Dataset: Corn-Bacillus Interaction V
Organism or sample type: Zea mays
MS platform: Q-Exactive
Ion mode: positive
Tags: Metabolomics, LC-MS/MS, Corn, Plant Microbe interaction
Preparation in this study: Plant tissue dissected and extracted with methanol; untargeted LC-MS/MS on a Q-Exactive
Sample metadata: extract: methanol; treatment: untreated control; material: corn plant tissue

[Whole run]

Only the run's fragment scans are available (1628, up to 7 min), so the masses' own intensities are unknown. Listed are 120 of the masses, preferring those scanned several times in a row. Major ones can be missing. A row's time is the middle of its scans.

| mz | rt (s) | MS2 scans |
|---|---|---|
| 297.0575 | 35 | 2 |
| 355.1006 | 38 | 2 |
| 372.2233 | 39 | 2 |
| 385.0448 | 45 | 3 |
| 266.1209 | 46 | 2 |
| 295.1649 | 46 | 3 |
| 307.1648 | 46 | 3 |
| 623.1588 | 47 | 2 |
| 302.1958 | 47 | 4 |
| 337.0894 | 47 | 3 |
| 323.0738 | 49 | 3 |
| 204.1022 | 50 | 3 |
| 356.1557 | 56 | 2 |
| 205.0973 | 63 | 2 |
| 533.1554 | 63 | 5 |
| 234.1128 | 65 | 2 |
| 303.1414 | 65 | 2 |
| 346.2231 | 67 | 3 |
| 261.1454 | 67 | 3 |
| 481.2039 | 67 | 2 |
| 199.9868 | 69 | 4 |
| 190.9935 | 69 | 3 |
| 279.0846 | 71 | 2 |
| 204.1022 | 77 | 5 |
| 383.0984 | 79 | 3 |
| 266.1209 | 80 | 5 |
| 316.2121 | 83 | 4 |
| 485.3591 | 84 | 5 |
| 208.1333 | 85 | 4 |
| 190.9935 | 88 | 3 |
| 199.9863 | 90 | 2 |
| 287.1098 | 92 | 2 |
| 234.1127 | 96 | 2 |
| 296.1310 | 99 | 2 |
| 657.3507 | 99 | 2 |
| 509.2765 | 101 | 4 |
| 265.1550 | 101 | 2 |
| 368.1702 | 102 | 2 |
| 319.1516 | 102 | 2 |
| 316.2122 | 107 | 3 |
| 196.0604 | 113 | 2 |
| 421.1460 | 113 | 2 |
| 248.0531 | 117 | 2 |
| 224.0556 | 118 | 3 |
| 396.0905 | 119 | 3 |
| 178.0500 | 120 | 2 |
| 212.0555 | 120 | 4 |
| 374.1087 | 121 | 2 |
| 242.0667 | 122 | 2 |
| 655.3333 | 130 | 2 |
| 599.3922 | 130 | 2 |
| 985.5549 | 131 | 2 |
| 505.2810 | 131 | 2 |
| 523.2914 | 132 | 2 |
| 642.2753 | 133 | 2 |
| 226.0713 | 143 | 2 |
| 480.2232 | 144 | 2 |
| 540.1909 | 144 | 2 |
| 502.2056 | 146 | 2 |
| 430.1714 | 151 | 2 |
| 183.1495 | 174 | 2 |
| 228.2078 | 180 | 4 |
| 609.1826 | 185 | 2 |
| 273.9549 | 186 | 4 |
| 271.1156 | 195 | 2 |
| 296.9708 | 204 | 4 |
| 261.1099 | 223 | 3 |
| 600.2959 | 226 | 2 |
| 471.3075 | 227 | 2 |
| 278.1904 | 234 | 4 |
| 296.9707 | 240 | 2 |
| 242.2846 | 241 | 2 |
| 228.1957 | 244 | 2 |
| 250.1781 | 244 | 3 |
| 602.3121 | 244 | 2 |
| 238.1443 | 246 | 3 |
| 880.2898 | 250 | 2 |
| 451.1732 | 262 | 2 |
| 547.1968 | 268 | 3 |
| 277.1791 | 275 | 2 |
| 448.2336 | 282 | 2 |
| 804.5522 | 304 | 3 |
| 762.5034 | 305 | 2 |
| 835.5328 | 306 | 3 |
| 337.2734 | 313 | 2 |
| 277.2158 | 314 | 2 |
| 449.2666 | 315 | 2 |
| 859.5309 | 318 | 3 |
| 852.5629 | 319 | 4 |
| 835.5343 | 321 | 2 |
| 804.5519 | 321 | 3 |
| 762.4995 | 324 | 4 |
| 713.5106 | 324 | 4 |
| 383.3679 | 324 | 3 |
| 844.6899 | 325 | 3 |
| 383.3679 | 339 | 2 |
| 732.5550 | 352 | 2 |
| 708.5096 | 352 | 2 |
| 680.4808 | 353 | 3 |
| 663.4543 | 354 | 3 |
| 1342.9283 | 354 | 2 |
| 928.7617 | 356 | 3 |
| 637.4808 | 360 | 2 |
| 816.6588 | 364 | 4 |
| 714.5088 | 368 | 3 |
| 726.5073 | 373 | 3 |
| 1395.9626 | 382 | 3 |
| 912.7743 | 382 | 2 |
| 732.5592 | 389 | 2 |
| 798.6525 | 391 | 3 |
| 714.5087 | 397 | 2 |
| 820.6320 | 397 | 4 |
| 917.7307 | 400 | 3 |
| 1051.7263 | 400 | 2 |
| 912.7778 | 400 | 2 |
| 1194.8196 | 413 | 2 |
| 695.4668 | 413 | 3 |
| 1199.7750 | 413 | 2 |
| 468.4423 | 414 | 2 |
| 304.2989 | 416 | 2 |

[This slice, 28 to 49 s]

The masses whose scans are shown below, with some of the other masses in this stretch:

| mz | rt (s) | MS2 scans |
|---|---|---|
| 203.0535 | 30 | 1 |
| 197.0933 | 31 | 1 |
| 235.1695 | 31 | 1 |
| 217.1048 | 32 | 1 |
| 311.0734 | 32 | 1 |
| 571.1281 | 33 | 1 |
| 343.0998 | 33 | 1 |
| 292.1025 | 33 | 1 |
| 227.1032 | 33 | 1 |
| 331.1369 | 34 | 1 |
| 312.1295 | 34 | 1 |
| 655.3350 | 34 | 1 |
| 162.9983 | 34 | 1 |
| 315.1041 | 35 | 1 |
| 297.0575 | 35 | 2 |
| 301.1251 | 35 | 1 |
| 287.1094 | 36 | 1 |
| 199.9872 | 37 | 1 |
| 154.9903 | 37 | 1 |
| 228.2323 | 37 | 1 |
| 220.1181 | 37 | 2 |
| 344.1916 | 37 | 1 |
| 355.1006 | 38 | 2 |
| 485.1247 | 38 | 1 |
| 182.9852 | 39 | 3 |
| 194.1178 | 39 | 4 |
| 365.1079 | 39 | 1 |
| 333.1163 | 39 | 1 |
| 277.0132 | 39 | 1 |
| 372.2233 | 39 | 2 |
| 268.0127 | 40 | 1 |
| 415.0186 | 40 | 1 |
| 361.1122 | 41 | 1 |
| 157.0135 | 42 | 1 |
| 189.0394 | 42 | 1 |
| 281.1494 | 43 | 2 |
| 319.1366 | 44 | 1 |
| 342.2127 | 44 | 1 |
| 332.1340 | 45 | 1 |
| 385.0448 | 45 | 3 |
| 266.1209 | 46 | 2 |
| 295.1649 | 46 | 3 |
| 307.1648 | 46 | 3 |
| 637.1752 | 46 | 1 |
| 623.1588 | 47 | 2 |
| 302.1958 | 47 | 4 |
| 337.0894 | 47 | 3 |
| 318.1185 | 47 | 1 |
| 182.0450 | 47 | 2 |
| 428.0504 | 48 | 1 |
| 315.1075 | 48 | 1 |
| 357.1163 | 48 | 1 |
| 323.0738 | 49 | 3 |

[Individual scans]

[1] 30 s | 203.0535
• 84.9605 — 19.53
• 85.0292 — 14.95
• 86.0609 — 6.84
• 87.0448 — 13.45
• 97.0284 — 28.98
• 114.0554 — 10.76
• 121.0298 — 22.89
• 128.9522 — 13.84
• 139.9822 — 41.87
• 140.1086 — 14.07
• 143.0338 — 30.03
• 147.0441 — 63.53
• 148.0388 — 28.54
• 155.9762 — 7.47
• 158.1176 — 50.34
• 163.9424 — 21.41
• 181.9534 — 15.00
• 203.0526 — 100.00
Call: Tentative composition C6H12NaO6+. A better scan would help confirm this. Some main peaks are unassigned, so the spectrum may be mixed.

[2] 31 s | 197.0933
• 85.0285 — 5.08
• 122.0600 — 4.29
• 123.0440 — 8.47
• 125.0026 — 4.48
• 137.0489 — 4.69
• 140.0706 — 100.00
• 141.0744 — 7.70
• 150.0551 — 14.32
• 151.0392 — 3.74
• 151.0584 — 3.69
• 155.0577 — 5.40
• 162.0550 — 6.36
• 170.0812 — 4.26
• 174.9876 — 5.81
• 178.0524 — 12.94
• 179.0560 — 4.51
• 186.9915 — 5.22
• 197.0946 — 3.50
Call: Ion formula C9H13N2O3+; adduct and structure open. A better scan would help confirm this.
Annotated peaks:
85.0285: C4H5O2+ loss of C5H8N2O
122.0600: C7H8NO+ loss of C2H5NO2
123.0440: C7H7O2+ loss of C2H6N2O
140.0706: C7H10NO2+ loss of C2H3NO
150.0551: C8H8NO2+ loss of CH5NO
162.0550: C9H8NO2+ loss of H2O + NH3
170.0812: C8H12NO3+ loss of HCN

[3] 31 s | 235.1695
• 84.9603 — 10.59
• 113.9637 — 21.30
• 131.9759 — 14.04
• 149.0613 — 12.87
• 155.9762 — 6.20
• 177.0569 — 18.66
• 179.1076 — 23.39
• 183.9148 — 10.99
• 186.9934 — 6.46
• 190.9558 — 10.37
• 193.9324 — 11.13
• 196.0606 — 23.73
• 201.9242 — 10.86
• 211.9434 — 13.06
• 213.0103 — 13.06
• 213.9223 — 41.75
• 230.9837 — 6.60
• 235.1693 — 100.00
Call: Likely formula C15H22O2 ([M+H]+, ion C15H23O2+). Some main peaks are unassigned, so the spectrum may be mixed.

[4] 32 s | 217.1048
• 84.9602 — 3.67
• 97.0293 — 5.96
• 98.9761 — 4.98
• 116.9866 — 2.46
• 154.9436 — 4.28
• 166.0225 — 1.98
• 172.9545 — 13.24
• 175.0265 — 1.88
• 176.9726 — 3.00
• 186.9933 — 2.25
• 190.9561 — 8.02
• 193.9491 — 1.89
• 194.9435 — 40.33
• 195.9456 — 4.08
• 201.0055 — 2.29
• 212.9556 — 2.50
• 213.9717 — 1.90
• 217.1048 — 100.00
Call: Reads as inorganic or metal-containing ion. A better scan would help confirm this.

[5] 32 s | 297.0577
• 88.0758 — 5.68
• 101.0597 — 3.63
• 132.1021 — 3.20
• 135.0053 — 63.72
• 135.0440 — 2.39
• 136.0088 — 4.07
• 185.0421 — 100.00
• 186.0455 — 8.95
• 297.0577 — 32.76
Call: Tentative composition C11H14NaO8+.
Candidates for C11H14O8 [M+Na]+, with the chance of each:
O=C(OC1OC(CO)C(O)C(O)C1O)c1ccco1 (in silico) (13%)
Erigeroside, O=c1ccocc1OC1OC(CO)C(O)C(O)C1O (3%)
not listed (84%)
Annotated peaks:
135.0053: C5H4NaO3+ loss of C6H10O5
185.0421: C6H10NaO5+ loss of C5H4O3
297.0577: precursor

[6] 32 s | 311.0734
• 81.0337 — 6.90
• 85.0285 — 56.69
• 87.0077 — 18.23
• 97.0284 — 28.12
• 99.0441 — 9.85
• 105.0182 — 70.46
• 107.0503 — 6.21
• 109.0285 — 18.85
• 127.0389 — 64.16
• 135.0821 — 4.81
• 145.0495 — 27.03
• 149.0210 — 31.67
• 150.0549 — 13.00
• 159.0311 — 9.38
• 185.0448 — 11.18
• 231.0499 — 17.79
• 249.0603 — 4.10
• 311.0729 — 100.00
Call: Tentative composition C12H16NaO8+. Possibly formed in the source.
Annotated peaks:
81.0337: C5H5O+
85.0285: C4H5O2+
87.0077: C3H3O3+
97.0284: C5H5O2+
99.0441: C5H7O2+
105.0182: C3H5O4+
109.0285: C6H5O2+
127.0389: C6H7O3+ loss of C6H9NaO5
145.0495: C6H9O4+ loss of C6H7NaO4
149.0210: C6H6NaO3+ loss of C6H10O5
185.0448: C8H9O5+ loss of C4H7NaO3
231.0499: C9H11O7+ loss of C3H5NaO
249.0603: C9H13O8+ loss of C3H3Na
311.0729: precursor

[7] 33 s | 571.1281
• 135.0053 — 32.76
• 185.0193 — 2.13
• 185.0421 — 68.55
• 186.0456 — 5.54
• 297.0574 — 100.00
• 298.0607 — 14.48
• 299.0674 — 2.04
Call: Ion formula C22H28NaO16+; adduct and structure open.
Annotated peaks:
135.0053: C5H4NaO3+
185.0421: C6H10NaO5+
297.0574: C11H14NaO8+

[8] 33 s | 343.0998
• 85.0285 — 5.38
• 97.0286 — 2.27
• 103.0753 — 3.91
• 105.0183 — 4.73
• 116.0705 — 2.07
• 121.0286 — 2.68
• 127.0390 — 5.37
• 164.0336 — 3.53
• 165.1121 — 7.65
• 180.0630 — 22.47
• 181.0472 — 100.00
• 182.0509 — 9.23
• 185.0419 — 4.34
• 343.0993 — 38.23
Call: Tentative composition C13H20NaO9+.
Annotated peaks:
85.0285: C4H5O2+
105.0183: C3H5O4+
127.0390: C6H7O3+
165.1121: C7H17O4+ loss of C6H3NaO5
181.0472: C7H10NaO4+ loss of C6H10O5
185.0419: C6H10NaO5+ loss of C7H10O4
343.0993: precursor

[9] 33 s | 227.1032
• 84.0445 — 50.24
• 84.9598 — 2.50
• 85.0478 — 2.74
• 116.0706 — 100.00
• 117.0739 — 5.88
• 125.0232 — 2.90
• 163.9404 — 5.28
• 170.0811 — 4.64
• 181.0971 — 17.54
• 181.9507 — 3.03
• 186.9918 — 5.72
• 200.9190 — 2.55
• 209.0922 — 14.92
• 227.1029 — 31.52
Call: C10H14N2O4, [M+H]+: PyroGlu-Pro or an isomer (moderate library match). O=C1CCC(C(=O)N2CCCC2C(=O)O)N1. (Organic acids and derivatives > Carboxylic acids and derivatives).
Annotated peaks:
84.0445: C4H6NO+ loss of C6H9NO3
116.0706: C5H10NO2+ loss of C5H5NO2
181.0971: C9H13N2O2+ loss of CH2O2
209.0922: C10H13N2O3+ loss of H2O
227.1029: precursor

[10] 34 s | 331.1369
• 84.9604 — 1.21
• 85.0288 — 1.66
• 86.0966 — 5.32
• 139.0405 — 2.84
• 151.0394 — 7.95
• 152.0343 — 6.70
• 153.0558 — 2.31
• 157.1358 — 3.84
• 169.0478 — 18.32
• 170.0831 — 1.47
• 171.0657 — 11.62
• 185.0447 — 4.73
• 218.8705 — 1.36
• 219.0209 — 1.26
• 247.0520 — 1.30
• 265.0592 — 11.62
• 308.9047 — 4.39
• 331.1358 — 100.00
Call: By mass alone: 86.0966 C5H12N+, 85.0288 C4H5O2+. Often a marker: 86.0966 (leucine or isoleucine immonium); isomers are possible.

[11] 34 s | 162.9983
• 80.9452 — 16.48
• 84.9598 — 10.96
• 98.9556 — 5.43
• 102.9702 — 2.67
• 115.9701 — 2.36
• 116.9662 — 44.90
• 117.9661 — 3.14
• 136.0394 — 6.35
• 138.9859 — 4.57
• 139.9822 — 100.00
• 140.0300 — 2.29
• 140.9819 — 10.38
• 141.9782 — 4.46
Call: Reads as inorganic or metal-containing ion.

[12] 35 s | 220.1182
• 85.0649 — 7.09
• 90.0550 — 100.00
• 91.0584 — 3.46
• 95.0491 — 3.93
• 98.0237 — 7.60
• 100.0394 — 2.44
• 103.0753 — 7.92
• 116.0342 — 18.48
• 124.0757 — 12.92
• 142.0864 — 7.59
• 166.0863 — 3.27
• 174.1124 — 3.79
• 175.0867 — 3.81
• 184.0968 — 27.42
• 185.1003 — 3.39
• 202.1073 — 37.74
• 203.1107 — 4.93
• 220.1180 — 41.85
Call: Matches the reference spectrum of pantothenic acid. Formula C9H17NO5, ion [M+H]+, structure CC(C)(CO)C(O)C(=O)NCCC(=O)O. A positional isomer or stereoisomer could give the same spectrum. Compound class: Organooxygen compounds.
Annotated peaks:
85.0649: C5H9O+ loss of C4H9NO4
90.0550: C3H8NO2+ loss of C6H10O3
95.0491: C6H7O+
98.0237: C4H4NO2+
100.0394: C4H6NO2+ loss of C5H12O3
103.0753: C5H11O2+ (piece *C(O)C(C)(C)CO)
116.0342: C4H6NO3+ (piece *C(=O)NCCC(=O)O)
124.0757: C7H10NO+
142.0864: C7H12NO2+ loss of C2H6O3
166.0863: C9H12NO2+ loss of 3 H2O
174.1124: C8H16NO3+ loss of CH2O2
184.0968: C9H14NO3+ loss of 2 H2O
202.1073: C9H16NO4+ loss of H2O
220.1180: precursor

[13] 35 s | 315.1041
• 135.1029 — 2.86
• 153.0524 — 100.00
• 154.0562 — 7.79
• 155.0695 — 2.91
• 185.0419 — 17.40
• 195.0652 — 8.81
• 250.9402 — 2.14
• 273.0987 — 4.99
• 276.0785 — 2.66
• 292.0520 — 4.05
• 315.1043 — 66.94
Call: Tentative composition C12H20NaO8+. A better scan would help confirm this.
Annotated peaks:
153.0524: C6H10NaO3+ loss of C6H10O5
185.0419: C6H10NaO5+ loss of C6H10O3
195.0652: C10H11O4+
315.1043: precursor

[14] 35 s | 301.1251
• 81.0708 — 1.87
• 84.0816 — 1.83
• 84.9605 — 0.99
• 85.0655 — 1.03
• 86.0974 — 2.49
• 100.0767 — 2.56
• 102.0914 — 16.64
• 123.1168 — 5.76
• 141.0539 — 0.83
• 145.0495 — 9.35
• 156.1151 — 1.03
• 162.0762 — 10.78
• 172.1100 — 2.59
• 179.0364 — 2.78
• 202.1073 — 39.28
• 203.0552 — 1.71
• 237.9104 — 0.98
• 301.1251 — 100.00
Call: By mass alone: 123.1168 C9H15+.

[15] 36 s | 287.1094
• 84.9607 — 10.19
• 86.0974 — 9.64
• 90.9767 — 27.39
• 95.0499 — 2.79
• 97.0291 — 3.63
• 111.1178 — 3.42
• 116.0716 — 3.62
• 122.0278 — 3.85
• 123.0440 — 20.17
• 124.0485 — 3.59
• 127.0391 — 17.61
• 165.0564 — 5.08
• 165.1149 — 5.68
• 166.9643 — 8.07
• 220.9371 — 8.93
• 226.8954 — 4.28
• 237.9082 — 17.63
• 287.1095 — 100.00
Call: By mass alone: 97.0291 C5H5O2+, 95.0499 C6H7O+.

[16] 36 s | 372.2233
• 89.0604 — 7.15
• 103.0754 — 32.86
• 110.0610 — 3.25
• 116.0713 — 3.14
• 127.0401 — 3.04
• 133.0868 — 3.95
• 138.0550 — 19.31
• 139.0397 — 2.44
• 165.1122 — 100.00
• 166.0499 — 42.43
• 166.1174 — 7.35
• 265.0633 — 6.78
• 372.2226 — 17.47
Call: By mass alone: 103.0754 C5H11O2+, 89.0604 C4H9O2+.

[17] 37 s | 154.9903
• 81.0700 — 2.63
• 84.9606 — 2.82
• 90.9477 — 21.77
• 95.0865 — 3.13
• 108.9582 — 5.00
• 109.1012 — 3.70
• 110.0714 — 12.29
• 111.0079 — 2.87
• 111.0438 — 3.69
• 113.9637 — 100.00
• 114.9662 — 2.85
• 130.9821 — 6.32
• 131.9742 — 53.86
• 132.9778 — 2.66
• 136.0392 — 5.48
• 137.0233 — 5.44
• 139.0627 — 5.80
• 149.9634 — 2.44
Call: Reads as inorganic or metal-containing ion.

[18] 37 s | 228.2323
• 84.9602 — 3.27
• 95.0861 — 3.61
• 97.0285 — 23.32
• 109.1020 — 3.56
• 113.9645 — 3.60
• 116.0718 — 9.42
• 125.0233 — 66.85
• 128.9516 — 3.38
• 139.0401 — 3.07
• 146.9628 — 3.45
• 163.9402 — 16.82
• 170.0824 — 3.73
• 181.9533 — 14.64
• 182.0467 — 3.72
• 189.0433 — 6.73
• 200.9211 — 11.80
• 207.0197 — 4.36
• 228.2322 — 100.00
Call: Tentative composition C14H30NO+. A better scan would help confirm this. Some main peaks are unassigned, so the spectrum may be mixed.

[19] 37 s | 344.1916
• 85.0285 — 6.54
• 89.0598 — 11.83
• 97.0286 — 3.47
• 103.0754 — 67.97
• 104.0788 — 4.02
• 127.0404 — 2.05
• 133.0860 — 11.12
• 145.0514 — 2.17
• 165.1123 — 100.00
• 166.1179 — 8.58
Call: Likely formula C13H26O9 ([M+NH4]+, ion C13H30NO9+). Likely class: Organooxygen compounds.
Candidates for C13H26O9 [M+NH4]+, with the chance of each:
COCCOCCOCCOC1OC(CO)C(O)C(O)C1O (in silico) (20%)
not listed (80%)
Annotated peaks:
85.0285: C4H5O2+
89.0598: C4H9O2+
103.0754: C5H11O2+
133.0860: C6H13O3+
165.1123: C7H17O4+ loss of C6H13NO5

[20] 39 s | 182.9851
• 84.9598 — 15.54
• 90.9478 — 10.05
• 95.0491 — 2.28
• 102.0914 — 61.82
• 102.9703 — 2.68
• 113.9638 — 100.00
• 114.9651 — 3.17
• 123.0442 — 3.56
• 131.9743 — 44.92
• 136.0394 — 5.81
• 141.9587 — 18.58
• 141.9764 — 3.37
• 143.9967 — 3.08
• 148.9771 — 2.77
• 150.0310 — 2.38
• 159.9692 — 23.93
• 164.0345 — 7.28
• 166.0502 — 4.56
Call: Reads as inorganic or metal-containing ion.

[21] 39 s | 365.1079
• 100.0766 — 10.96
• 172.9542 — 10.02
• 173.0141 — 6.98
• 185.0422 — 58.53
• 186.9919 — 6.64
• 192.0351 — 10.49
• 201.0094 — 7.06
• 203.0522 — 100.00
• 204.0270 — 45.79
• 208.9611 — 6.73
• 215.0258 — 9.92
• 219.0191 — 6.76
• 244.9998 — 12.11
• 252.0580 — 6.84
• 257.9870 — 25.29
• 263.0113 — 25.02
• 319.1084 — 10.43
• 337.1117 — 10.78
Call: Losses from the precursor: CO to 337.1117. By mass alone: 100.0766 C5H10NO+.

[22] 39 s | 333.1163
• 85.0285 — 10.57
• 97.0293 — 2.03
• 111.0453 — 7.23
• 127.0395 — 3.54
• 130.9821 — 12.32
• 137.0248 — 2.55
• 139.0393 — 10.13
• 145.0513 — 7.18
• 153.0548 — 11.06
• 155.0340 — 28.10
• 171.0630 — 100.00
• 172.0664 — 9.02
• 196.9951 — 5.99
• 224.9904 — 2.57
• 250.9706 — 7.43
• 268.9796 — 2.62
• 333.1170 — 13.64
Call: Likely formula C12H22O9 ([M+Na]+, ion C12H22NaO9+).
Annotated peaks:
85.0285: C4H5O2+
139.0393: C7H7O3+
153.0548: C8H9O3+
155.0340: C7H7O4+
171.0630: C6H12NaO4+ loss of C6H10O5
333.1170: precursor

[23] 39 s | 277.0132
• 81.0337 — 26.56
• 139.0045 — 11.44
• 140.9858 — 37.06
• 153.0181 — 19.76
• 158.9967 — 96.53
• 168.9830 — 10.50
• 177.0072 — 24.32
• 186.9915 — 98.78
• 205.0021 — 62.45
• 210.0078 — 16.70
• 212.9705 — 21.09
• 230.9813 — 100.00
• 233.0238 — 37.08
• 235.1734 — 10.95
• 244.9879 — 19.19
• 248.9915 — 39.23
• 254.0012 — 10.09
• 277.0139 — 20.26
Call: Losses from the precursor: CH4O to 244.9879, CO2 to 233.0238. By mass alone: 81.0337 C5H5O+.

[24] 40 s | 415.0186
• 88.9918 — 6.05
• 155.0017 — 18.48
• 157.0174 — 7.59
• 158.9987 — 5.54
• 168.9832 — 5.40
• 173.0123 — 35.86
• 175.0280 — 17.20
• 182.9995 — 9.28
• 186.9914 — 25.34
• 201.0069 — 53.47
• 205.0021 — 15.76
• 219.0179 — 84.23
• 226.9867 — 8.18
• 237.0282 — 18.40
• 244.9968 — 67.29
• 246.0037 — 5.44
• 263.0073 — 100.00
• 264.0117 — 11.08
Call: Reads as metal adduct ion.

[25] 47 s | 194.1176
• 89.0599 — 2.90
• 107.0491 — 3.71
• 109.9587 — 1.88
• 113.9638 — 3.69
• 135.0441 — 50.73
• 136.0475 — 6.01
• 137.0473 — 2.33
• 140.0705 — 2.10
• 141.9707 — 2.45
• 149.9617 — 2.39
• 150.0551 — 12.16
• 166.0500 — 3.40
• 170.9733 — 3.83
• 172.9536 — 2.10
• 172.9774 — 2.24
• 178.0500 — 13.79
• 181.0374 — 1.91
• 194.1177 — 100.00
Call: Ion formula C11H16NO2+; adduct and structure open.
Annotated peaks:
107.0491: C7H7O+ loss of C4H9NO
135.0441: C8H7O2+ loss of C3H9N
140.0705: C7H10NO2+ loss of C4H6
150.0551: C8H8NO2+ loss of C3H8
194.1177: precursor

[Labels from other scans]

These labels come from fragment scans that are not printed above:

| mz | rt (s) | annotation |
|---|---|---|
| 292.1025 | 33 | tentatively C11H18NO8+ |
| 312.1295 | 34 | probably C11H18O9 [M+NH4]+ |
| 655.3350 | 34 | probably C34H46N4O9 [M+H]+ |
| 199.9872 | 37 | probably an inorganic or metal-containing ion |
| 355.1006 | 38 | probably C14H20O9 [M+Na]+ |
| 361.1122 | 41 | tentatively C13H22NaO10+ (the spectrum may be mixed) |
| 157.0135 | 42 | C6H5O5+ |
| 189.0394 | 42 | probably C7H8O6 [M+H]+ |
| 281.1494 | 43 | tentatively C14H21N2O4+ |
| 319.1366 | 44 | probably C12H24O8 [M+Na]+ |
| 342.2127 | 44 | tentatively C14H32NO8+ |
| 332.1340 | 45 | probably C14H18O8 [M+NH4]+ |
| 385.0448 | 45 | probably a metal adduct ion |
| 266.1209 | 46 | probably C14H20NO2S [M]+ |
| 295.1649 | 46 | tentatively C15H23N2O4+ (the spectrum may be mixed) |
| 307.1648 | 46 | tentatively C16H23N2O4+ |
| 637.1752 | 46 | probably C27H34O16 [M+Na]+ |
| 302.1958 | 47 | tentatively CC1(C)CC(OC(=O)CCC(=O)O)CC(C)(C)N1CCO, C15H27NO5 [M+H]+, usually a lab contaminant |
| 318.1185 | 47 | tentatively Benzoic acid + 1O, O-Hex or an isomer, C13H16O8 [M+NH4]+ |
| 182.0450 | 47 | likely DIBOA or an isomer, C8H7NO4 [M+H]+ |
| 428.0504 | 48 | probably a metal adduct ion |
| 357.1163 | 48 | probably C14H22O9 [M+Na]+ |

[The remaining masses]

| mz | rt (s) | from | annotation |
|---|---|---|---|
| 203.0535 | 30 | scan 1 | tentatively C6H12NaO6+ (the spectrum may be mixed) |
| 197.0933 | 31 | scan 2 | probably C9H13N2O3+ |
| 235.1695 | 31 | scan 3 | probably C15H22O2 [M+H]+ (the spectrum may be mixed) |
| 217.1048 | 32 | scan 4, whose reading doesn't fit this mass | no label |
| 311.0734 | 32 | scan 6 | tentatively C12H16NaO8+ |
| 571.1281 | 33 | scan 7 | C22H28NaO16+ |
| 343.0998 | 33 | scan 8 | tentatively C13H20NaO9+ |
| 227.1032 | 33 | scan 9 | tentatively PyroGlu-Pro or an isomer, C10H14N2O4 [M+H]+ |
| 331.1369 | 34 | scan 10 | no label |
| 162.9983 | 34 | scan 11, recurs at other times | probably an inorganic or metal-containing ion (perhaps background, or a peak's tail) |
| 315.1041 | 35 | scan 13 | tentatively C12H20NaO8+ |
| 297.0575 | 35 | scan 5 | tentatively C11H14NaO8+ |
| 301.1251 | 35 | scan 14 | no label |
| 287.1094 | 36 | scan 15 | no label |
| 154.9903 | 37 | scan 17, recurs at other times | probably an inorganic or metal-containing ion (perhaps background, or a peak's tail) |
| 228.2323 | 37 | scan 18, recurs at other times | tentatively C14H30NO+ (the spectrum may be mixed) (perhaps background, or a peak's tail) |
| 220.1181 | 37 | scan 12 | putatively pantothenic acid, C9H17NO5 [M+H]+ |
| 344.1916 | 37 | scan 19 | probably C13H26O9 [M+NH4]+ |
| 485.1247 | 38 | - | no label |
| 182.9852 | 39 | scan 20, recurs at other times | probably an inorganic or metal-containing ion (perhaps background, or a peak's tail) |
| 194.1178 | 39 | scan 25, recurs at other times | C11H16NO2+ (perhaps background, or a peak's tail) |
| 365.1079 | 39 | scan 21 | no label |
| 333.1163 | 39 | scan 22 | probably C12H22O9 [M+Na]+ |
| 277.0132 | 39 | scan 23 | no label |
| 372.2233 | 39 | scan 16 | no label |
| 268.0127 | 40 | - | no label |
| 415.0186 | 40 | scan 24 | probably a metal adduct ion |
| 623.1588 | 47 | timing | probably [2M+Na]+ of the molecule that gives 318.1185 (tentatively Benzoic acid + 1O, O-Hex or an isomer) |
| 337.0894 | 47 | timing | probably [M+Na]+ of the molecule that gives 332.1340 (C14H18O8) |
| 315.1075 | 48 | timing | probably [M+H]+ of the molecule that gives 332.1340 (C14H18O8) |
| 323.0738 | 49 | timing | probably [M+Na]+ of the molecule that gives 318.1185 (tentatively Benzoic acid + 1O, O-Hex or an isomer) |

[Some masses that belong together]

- At 45 s, 3 masses probably come from one molecule, C14H18O8: 332.1340 [M+NH4]+, 315.1075 [M+H]+ and 337.0894 [M+Na]+.
- At 47 s, 3 masses probably come from one molecule, tentatively Benzoic acid + 1O, O-Hex or an isomer (C13H16O8): 318.1185 [M+NH4]+, 323.0738 [M+Na]+ and 623.1588 [2M+Na]+.